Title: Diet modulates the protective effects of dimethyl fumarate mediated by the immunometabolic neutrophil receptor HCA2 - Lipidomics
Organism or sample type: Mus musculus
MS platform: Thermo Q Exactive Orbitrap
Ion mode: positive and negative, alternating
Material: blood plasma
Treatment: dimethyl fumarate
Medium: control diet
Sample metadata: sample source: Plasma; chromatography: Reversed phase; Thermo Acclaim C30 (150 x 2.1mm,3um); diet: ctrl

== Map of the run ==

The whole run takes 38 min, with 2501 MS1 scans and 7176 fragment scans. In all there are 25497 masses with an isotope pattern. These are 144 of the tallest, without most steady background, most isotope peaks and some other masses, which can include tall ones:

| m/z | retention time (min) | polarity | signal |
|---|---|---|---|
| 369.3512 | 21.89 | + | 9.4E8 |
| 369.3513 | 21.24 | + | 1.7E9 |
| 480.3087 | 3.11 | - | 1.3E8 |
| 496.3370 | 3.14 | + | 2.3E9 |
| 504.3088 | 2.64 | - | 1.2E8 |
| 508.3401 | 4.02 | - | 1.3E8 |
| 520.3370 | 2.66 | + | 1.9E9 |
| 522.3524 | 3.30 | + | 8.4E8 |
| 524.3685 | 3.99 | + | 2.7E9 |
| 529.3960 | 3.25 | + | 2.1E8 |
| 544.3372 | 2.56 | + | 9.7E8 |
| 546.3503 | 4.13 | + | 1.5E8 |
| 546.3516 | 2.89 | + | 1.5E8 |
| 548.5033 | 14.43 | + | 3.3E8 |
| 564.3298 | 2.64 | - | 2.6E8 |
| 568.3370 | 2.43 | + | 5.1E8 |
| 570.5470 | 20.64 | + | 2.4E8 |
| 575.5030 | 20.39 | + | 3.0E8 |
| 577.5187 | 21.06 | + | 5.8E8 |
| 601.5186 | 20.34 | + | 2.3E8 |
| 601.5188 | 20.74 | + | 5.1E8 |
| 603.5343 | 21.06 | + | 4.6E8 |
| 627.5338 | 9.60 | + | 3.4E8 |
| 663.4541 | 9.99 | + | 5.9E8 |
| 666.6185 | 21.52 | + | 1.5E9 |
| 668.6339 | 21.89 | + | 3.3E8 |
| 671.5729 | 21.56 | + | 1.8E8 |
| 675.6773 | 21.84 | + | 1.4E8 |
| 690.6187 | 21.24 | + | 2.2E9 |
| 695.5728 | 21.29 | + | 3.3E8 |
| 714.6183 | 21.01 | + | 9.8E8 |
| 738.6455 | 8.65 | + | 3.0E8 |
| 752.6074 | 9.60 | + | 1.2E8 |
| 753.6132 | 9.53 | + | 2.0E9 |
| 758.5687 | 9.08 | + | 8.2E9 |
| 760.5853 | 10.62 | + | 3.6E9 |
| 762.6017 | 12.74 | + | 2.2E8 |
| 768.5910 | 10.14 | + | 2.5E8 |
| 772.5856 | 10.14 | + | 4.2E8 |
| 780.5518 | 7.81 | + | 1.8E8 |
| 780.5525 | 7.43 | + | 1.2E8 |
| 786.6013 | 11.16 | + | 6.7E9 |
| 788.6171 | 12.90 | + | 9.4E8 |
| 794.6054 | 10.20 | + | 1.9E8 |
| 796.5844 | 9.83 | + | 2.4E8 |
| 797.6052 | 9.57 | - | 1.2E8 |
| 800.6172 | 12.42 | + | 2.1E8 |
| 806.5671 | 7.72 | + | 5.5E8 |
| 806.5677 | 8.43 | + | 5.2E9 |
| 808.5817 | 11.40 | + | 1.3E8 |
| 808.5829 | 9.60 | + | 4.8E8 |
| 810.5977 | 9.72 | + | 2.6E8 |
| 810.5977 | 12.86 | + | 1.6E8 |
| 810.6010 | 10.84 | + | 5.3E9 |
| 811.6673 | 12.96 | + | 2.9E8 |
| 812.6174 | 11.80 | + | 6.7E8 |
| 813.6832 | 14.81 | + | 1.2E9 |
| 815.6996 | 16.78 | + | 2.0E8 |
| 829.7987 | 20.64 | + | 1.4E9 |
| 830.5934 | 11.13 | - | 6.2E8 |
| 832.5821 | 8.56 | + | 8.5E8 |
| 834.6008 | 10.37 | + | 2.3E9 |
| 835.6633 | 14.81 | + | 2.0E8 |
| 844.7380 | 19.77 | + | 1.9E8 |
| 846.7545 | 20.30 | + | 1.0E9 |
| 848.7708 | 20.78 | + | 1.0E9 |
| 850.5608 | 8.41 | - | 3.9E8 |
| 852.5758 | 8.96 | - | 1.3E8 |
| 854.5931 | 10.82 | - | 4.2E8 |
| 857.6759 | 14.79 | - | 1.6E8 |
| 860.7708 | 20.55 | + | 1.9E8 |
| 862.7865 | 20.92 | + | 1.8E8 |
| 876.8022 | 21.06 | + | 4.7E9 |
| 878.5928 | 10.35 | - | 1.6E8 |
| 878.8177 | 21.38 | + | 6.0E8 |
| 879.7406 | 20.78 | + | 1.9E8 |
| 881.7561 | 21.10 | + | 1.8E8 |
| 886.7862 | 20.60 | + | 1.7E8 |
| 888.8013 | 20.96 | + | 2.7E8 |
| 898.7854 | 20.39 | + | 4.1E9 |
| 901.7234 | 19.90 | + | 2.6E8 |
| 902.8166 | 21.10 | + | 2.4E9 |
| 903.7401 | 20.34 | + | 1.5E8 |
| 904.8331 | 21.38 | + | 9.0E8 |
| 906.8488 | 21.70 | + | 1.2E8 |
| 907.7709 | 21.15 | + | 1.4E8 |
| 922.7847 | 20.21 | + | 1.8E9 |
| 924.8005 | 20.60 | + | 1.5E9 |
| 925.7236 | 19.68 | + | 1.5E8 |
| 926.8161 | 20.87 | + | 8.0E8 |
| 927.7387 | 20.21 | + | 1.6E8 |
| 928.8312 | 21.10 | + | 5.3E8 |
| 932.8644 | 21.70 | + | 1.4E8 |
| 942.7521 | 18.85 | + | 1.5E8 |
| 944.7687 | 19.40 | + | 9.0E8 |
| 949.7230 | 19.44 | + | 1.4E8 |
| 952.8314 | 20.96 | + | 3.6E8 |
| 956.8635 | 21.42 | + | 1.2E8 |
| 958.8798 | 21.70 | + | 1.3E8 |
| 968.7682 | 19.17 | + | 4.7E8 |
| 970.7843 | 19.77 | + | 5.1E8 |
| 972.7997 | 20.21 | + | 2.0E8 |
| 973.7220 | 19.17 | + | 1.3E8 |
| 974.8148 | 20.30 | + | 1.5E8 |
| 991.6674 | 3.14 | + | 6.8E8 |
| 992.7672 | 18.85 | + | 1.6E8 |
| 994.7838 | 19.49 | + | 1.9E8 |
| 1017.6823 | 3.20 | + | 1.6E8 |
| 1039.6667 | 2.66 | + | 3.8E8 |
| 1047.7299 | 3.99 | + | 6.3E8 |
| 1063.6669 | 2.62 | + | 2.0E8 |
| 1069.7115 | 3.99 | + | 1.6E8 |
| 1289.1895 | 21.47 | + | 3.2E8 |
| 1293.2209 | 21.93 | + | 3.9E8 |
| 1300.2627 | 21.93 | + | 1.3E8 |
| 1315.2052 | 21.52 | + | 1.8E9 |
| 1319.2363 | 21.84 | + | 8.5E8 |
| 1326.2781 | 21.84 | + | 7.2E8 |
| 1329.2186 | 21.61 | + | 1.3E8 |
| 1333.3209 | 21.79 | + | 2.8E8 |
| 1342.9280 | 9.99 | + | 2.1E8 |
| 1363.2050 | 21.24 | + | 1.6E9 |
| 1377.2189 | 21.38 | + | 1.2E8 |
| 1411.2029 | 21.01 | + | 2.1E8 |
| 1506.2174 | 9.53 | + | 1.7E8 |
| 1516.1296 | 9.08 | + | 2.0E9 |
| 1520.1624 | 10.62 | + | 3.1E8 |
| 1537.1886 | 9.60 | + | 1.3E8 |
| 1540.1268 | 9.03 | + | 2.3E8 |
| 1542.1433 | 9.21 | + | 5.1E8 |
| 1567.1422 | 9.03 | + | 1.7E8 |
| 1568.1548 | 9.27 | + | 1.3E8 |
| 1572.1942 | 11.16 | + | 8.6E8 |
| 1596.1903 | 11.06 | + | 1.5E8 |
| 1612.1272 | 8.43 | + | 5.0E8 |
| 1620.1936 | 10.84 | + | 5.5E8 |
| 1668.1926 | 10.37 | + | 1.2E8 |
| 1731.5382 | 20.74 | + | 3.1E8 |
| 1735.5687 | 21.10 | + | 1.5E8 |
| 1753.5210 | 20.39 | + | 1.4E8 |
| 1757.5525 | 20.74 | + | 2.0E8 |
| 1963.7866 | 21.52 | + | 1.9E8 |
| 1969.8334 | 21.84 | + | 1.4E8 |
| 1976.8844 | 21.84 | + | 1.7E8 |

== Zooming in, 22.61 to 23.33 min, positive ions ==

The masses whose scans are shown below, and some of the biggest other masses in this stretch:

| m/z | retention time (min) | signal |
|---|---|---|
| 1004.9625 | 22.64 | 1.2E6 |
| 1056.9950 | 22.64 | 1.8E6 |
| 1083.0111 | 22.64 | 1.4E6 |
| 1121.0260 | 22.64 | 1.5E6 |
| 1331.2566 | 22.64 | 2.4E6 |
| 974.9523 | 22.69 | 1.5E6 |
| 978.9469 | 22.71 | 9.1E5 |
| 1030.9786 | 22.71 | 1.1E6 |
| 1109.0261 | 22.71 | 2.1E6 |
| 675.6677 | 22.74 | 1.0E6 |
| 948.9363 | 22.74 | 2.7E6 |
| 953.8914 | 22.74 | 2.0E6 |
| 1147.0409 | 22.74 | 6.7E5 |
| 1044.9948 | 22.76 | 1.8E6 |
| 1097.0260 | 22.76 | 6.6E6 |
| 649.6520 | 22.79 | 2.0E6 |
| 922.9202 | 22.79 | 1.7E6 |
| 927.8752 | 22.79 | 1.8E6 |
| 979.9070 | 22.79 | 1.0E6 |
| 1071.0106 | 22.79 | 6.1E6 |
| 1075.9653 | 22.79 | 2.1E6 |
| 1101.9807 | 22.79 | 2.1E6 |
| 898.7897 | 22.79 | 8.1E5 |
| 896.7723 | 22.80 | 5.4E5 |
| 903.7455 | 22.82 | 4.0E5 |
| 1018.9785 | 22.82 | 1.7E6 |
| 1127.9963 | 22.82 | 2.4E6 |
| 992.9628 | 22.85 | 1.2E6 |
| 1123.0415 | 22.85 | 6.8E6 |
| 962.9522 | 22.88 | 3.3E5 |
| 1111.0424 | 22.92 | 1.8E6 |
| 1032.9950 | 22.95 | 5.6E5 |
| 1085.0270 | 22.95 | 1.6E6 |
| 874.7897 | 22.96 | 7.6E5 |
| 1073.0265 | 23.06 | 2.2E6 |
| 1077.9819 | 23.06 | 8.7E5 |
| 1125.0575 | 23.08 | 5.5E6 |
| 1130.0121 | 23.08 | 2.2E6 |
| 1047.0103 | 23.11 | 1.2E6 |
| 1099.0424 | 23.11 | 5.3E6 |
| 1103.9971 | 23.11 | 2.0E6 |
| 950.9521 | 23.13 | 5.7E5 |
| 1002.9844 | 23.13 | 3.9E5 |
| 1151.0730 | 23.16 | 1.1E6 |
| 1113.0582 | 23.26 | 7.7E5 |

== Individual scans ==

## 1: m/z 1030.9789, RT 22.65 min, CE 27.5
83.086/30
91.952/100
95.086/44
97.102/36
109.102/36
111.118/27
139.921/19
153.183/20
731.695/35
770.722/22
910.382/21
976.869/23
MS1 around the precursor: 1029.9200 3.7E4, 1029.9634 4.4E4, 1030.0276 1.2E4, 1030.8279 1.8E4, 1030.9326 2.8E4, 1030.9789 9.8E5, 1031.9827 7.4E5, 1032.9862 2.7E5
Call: Fragments with one fitting formula: 111.118 C8H15+, 109.102 C8H13+, 97.102 C7H13+, 95.086 C7H11+, 83.086 C6H11+. No confident formula. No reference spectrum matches.

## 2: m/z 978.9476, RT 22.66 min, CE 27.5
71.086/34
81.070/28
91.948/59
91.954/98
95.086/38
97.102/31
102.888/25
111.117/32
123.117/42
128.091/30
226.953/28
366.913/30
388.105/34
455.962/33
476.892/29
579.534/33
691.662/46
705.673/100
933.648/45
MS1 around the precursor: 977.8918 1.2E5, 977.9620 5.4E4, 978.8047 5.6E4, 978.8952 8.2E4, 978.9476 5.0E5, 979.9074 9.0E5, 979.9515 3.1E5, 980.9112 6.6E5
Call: Lipid: TG 59:0 (C62H120O6, [M+NH4]+). Sum composition; the individual chains are not resolved.
Peak formulas, by exact mass: 71.086 = C5H11+; 81.070 = C6H9+; 95.086 = C7H11+; 97.102 = C7H13+; 111.117 = C8H15+; 123.117 = C9H15+; 579.534 = C37H71O4+; 691.662 = C45H87O4+; 705.673 = C46H89O4+

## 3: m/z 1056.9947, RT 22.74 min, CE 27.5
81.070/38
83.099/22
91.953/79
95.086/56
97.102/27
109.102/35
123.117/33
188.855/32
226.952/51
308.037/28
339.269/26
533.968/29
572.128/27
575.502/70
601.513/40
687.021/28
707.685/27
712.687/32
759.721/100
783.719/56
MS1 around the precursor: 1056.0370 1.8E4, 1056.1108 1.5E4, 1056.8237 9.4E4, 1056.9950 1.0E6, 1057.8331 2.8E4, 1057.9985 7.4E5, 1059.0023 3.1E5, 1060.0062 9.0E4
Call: Best ion formula, uncertain: C68H130NO6+. (p = 0.71).
Peak formulas, by exact mass: 81.070 = C6H9+; 95.086 = C7H11+; 97.102 = C7H13+; 109.102 = C8H13+; 123.117 = C9H15+; 339.269 = C24H35O+; 712.687 = C44H90NO5+; 759.721 = C50H95O4+; 783.719 = C52H95O4+

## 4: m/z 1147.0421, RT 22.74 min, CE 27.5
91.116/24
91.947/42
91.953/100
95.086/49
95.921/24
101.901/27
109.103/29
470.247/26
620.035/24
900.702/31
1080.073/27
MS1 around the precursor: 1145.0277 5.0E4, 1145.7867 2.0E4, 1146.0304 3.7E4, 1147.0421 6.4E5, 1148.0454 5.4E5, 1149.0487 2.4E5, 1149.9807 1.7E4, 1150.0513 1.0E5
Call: Fragments with one fitting formula: 109.103 C8H13+, 95.086 C7H11+. No confident formula. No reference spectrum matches.

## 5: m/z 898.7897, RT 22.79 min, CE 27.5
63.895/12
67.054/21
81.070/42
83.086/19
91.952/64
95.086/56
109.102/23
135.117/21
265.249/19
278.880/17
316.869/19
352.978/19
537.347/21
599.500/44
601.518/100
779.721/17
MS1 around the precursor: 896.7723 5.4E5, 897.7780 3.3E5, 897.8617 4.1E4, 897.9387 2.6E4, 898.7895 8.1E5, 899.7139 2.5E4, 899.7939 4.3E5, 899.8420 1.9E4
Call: triacylglycerol; TG 54:5; C57H100O6; [M+NH4]+.
Peak formulas, by exact mass: 67.054 = C5H7+; 81.070 = C6H9+; 83.086 = C6H11+; 95.086 = C7H11+; 109.102 = C8H13+; 135.117 = C10H15+; 599.500 = C39H67O4+; 601.518 = C39H69O4+; 779.721 = C49H95O6+

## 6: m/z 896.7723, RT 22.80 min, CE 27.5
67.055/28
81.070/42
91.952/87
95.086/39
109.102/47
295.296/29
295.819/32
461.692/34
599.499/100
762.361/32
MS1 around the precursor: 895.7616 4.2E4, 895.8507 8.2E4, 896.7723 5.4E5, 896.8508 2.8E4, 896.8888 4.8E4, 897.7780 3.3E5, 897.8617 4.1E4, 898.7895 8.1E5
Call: Best ion formula, uncertain: C57H102NO6+.

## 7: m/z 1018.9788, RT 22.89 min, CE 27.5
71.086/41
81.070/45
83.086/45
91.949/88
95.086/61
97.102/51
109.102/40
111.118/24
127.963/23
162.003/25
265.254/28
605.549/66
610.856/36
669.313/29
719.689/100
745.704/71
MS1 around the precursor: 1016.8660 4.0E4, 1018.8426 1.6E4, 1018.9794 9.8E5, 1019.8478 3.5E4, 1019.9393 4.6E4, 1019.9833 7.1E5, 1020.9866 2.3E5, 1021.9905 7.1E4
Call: Fragments with one fitting formula: 111.118 C8H15+, 109.102 C8H13+, 97.102 C7H13+, 95.086 C7H11+, 83.086 C6H11+, 81.070 C6H9+, 71.086 C5H11+. No confident formula. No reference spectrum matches.

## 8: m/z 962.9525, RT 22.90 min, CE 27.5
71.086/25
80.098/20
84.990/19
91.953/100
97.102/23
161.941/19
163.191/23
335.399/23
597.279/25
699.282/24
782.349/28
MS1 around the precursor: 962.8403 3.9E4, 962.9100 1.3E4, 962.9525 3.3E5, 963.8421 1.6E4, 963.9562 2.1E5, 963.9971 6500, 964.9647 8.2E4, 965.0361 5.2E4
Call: Fragments with one fitting formula: 97.102 C7H13+, 71.086 C5H11+. No confident formula. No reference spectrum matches.

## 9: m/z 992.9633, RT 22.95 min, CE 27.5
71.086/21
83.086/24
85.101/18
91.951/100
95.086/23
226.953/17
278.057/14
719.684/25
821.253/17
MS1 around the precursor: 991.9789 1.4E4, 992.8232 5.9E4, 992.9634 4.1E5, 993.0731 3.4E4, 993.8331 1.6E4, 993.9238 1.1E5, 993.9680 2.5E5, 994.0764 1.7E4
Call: Fragments with one fitting formula: 95.086 C7H11+, 85.101 C6H13+, 83.086 C6H11+, 71.086 C5H11+. No confident formula. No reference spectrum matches.

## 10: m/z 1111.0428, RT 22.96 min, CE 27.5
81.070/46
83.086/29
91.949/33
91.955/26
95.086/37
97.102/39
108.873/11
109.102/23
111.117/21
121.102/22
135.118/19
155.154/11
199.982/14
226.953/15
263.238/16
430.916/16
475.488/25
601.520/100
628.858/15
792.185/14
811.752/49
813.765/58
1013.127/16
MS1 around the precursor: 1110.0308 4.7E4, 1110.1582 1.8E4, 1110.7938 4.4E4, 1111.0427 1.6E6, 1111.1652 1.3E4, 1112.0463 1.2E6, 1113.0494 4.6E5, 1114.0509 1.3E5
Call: Composition C72H136NO6+; not identified further. (p = 0.92).
Peak formulas, by exact mass: 81.070 = C6H9+; 83.086 = C6H11+; 95.086 = C7H11+; 97.102 = C7H13+; 109.102 = C8H13+; 111.117 = C8H15+; 121.102 = C9H13+; 135.118 = C10H15+; 263.238 = C18H31O+; 475.488 = C33H63O+; 811.752 = C54H99O4+

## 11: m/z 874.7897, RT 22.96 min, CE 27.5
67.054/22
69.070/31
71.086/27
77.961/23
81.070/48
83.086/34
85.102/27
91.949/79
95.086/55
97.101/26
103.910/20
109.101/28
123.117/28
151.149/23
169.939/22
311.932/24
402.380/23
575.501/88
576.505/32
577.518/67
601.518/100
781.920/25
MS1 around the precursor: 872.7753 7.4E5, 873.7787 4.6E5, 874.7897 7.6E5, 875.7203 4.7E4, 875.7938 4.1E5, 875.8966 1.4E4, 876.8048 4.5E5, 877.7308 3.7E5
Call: Composition C55H104NO6+; not identified further. (p = 1.00).
Peak formulas, by exact mass: 67.054 = C5H7+; 69.070 = C5H9+; 71.086 = C5H11+; 81.070 = C6H9+; 83.086 = C6H11+; 85.102 = C6H13+; 95.086 = C7H11+; 97.101 = C7H13+; 109.101 = C8H13+; 123.117 = C9H15+; 151.149 = C11H19+; 575.501 = C37H67O4+; 577.518 = C37H69O4+; 601.518 = C39H69O4+

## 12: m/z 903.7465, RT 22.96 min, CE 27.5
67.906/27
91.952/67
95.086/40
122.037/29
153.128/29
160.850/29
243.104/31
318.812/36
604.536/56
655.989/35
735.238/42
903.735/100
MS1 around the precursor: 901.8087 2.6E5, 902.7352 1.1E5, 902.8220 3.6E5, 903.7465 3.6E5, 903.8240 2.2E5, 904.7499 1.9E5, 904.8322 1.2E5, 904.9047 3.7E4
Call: Best ion formula, uncertain: C57H100NaO6+. This ion alone may not settle the call.

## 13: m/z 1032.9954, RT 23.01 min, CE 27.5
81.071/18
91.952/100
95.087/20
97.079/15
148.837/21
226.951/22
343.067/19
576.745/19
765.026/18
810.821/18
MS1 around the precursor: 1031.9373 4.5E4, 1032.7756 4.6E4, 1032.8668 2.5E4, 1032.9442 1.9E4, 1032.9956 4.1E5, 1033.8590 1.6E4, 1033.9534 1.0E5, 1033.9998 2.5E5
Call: Fragments with one fitting formula: 95.087 C7H11+, 81.071 C6H9+. No confident formula. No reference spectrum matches.

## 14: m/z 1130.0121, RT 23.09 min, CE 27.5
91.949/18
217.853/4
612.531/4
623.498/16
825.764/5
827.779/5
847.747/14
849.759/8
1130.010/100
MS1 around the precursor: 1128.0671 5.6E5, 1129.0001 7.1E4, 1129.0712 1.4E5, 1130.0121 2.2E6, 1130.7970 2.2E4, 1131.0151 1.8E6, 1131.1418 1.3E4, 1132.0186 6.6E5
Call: Best ion formula, uncertain: C73H134NaO6+. This ion alone may not settle the call.

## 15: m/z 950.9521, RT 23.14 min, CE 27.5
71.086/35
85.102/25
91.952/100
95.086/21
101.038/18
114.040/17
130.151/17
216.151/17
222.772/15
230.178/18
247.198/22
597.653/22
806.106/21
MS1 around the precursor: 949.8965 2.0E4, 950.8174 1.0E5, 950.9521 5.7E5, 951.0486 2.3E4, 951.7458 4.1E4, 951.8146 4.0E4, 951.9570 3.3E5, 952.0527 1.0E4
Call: Fragments with one fitting formula: 95.086 C7H11+, 85.102 C6H13+, 71.086 C5H11+. No confident formula. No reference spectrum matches.

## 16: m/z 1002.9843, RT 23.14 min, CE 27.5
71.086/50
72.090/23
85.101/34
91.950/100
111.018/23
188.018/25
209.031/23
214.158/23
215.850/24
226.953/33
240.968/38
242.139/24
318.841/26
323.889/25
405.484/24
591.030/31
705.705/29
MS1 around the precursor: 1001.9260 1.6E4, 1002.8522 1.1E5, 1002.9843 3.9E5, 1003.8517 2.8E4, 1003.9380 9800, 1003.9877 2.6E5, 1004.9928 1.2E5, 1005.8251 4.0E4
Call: Fragments with one fitting formula: 85.101 C6H13+, 71.086 C5H11+. No confident formula. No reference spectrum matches.

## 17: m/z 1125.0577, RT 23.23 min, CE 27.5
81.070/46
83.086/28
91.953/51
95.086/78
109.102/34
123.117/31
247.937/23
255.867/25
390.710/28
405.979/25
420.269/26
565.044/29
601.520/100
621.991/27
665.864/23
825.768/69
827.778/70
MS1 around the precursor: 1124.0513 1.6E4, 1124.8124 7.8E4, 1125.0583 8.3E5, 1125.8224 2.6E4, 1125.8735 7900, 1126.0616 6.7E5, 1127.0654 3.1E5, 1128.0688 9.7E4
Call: Best ion formula, uncertain: C73H138NO6+. A better scan would help confirm this.

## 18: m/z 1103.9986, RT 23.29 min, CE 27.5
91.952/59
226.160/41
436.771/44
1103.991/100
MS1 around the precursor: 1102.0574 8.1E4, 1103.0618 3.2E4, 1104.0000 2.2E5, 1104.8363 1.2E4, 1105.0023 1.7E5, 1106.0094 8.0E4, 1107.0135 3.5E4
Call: Best ion formula, uncertain: C71H132NaO6+. This ion alone may not settle the call. Some main peaks are unassigned, so the spectrum may be mixed.

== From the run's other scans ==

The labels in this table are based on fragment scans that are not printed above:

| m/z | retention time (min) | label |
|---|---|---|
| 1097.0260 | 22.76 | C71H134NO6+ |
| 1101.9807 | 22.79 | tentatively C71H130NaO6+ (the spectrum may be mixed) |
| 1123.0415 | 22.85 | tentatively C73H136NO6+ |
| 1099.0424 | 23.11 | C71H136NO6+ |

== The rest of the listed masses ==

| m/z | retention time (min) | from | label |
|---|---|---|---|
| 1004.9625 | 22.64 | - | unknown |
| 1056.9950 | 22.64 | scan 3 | tentatively C68H130NO6+ |
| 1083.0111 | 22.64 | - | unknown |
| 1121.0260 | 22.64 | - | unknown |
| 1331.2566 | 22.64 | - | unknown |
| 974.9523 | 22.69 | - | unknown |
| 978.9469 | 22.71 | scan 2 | TG 59:0, C62H120O6 [M+NH4]+ |
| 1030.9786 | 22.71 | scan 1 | unknown |
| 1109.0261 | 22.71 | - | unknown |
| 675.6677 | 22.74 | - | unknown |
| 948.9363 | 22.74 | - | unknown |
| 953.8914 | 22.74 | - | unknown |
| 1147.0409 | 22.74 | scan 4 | unknown |
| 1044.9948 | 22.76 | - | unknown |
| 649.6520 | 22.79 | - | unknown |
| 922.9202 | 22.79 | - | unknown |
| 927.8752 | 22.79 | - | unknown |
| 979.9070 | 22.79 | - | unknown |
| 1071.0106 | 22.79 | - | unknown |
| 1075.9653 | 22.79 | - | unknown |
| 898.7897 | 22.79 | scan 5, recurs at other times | TG 54:5, C57H100O6 [M+NH4]+ (perhaps background, or a peak's tail) |
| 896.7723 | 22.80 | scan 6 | tentatively C57H102NO6+ |
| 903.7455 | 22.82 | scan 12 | tentatively C57H100NaO6+ |
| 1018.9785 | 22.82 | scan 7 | unknown |
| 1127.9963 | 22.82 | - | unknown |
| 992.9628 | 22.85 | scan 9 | unknown |
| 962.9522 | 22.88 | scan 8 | unknown |
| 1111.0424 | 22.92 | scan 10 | C72H136NO6+ |
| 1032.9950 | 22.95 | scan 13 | unknown |
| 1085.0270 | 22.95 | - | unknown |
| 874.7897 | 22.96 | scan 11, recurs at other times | C55H104NO6+ (perhaps background, or a peak's tail) |
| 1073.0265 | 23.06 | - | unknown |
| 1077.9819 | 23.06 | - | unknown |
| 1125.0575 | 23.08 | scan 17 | tentatively C73H138NO6+ |
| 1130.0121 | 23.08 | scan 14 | tentatively C73H134NaO6+ |
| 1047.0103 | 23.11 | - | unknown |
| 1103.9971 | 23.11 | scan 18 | tentatively C71H132NaO6+ (the spectrum may be mixed) |
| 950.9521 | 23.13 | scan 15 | unknown |
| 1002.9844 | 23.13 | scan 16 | unknown |
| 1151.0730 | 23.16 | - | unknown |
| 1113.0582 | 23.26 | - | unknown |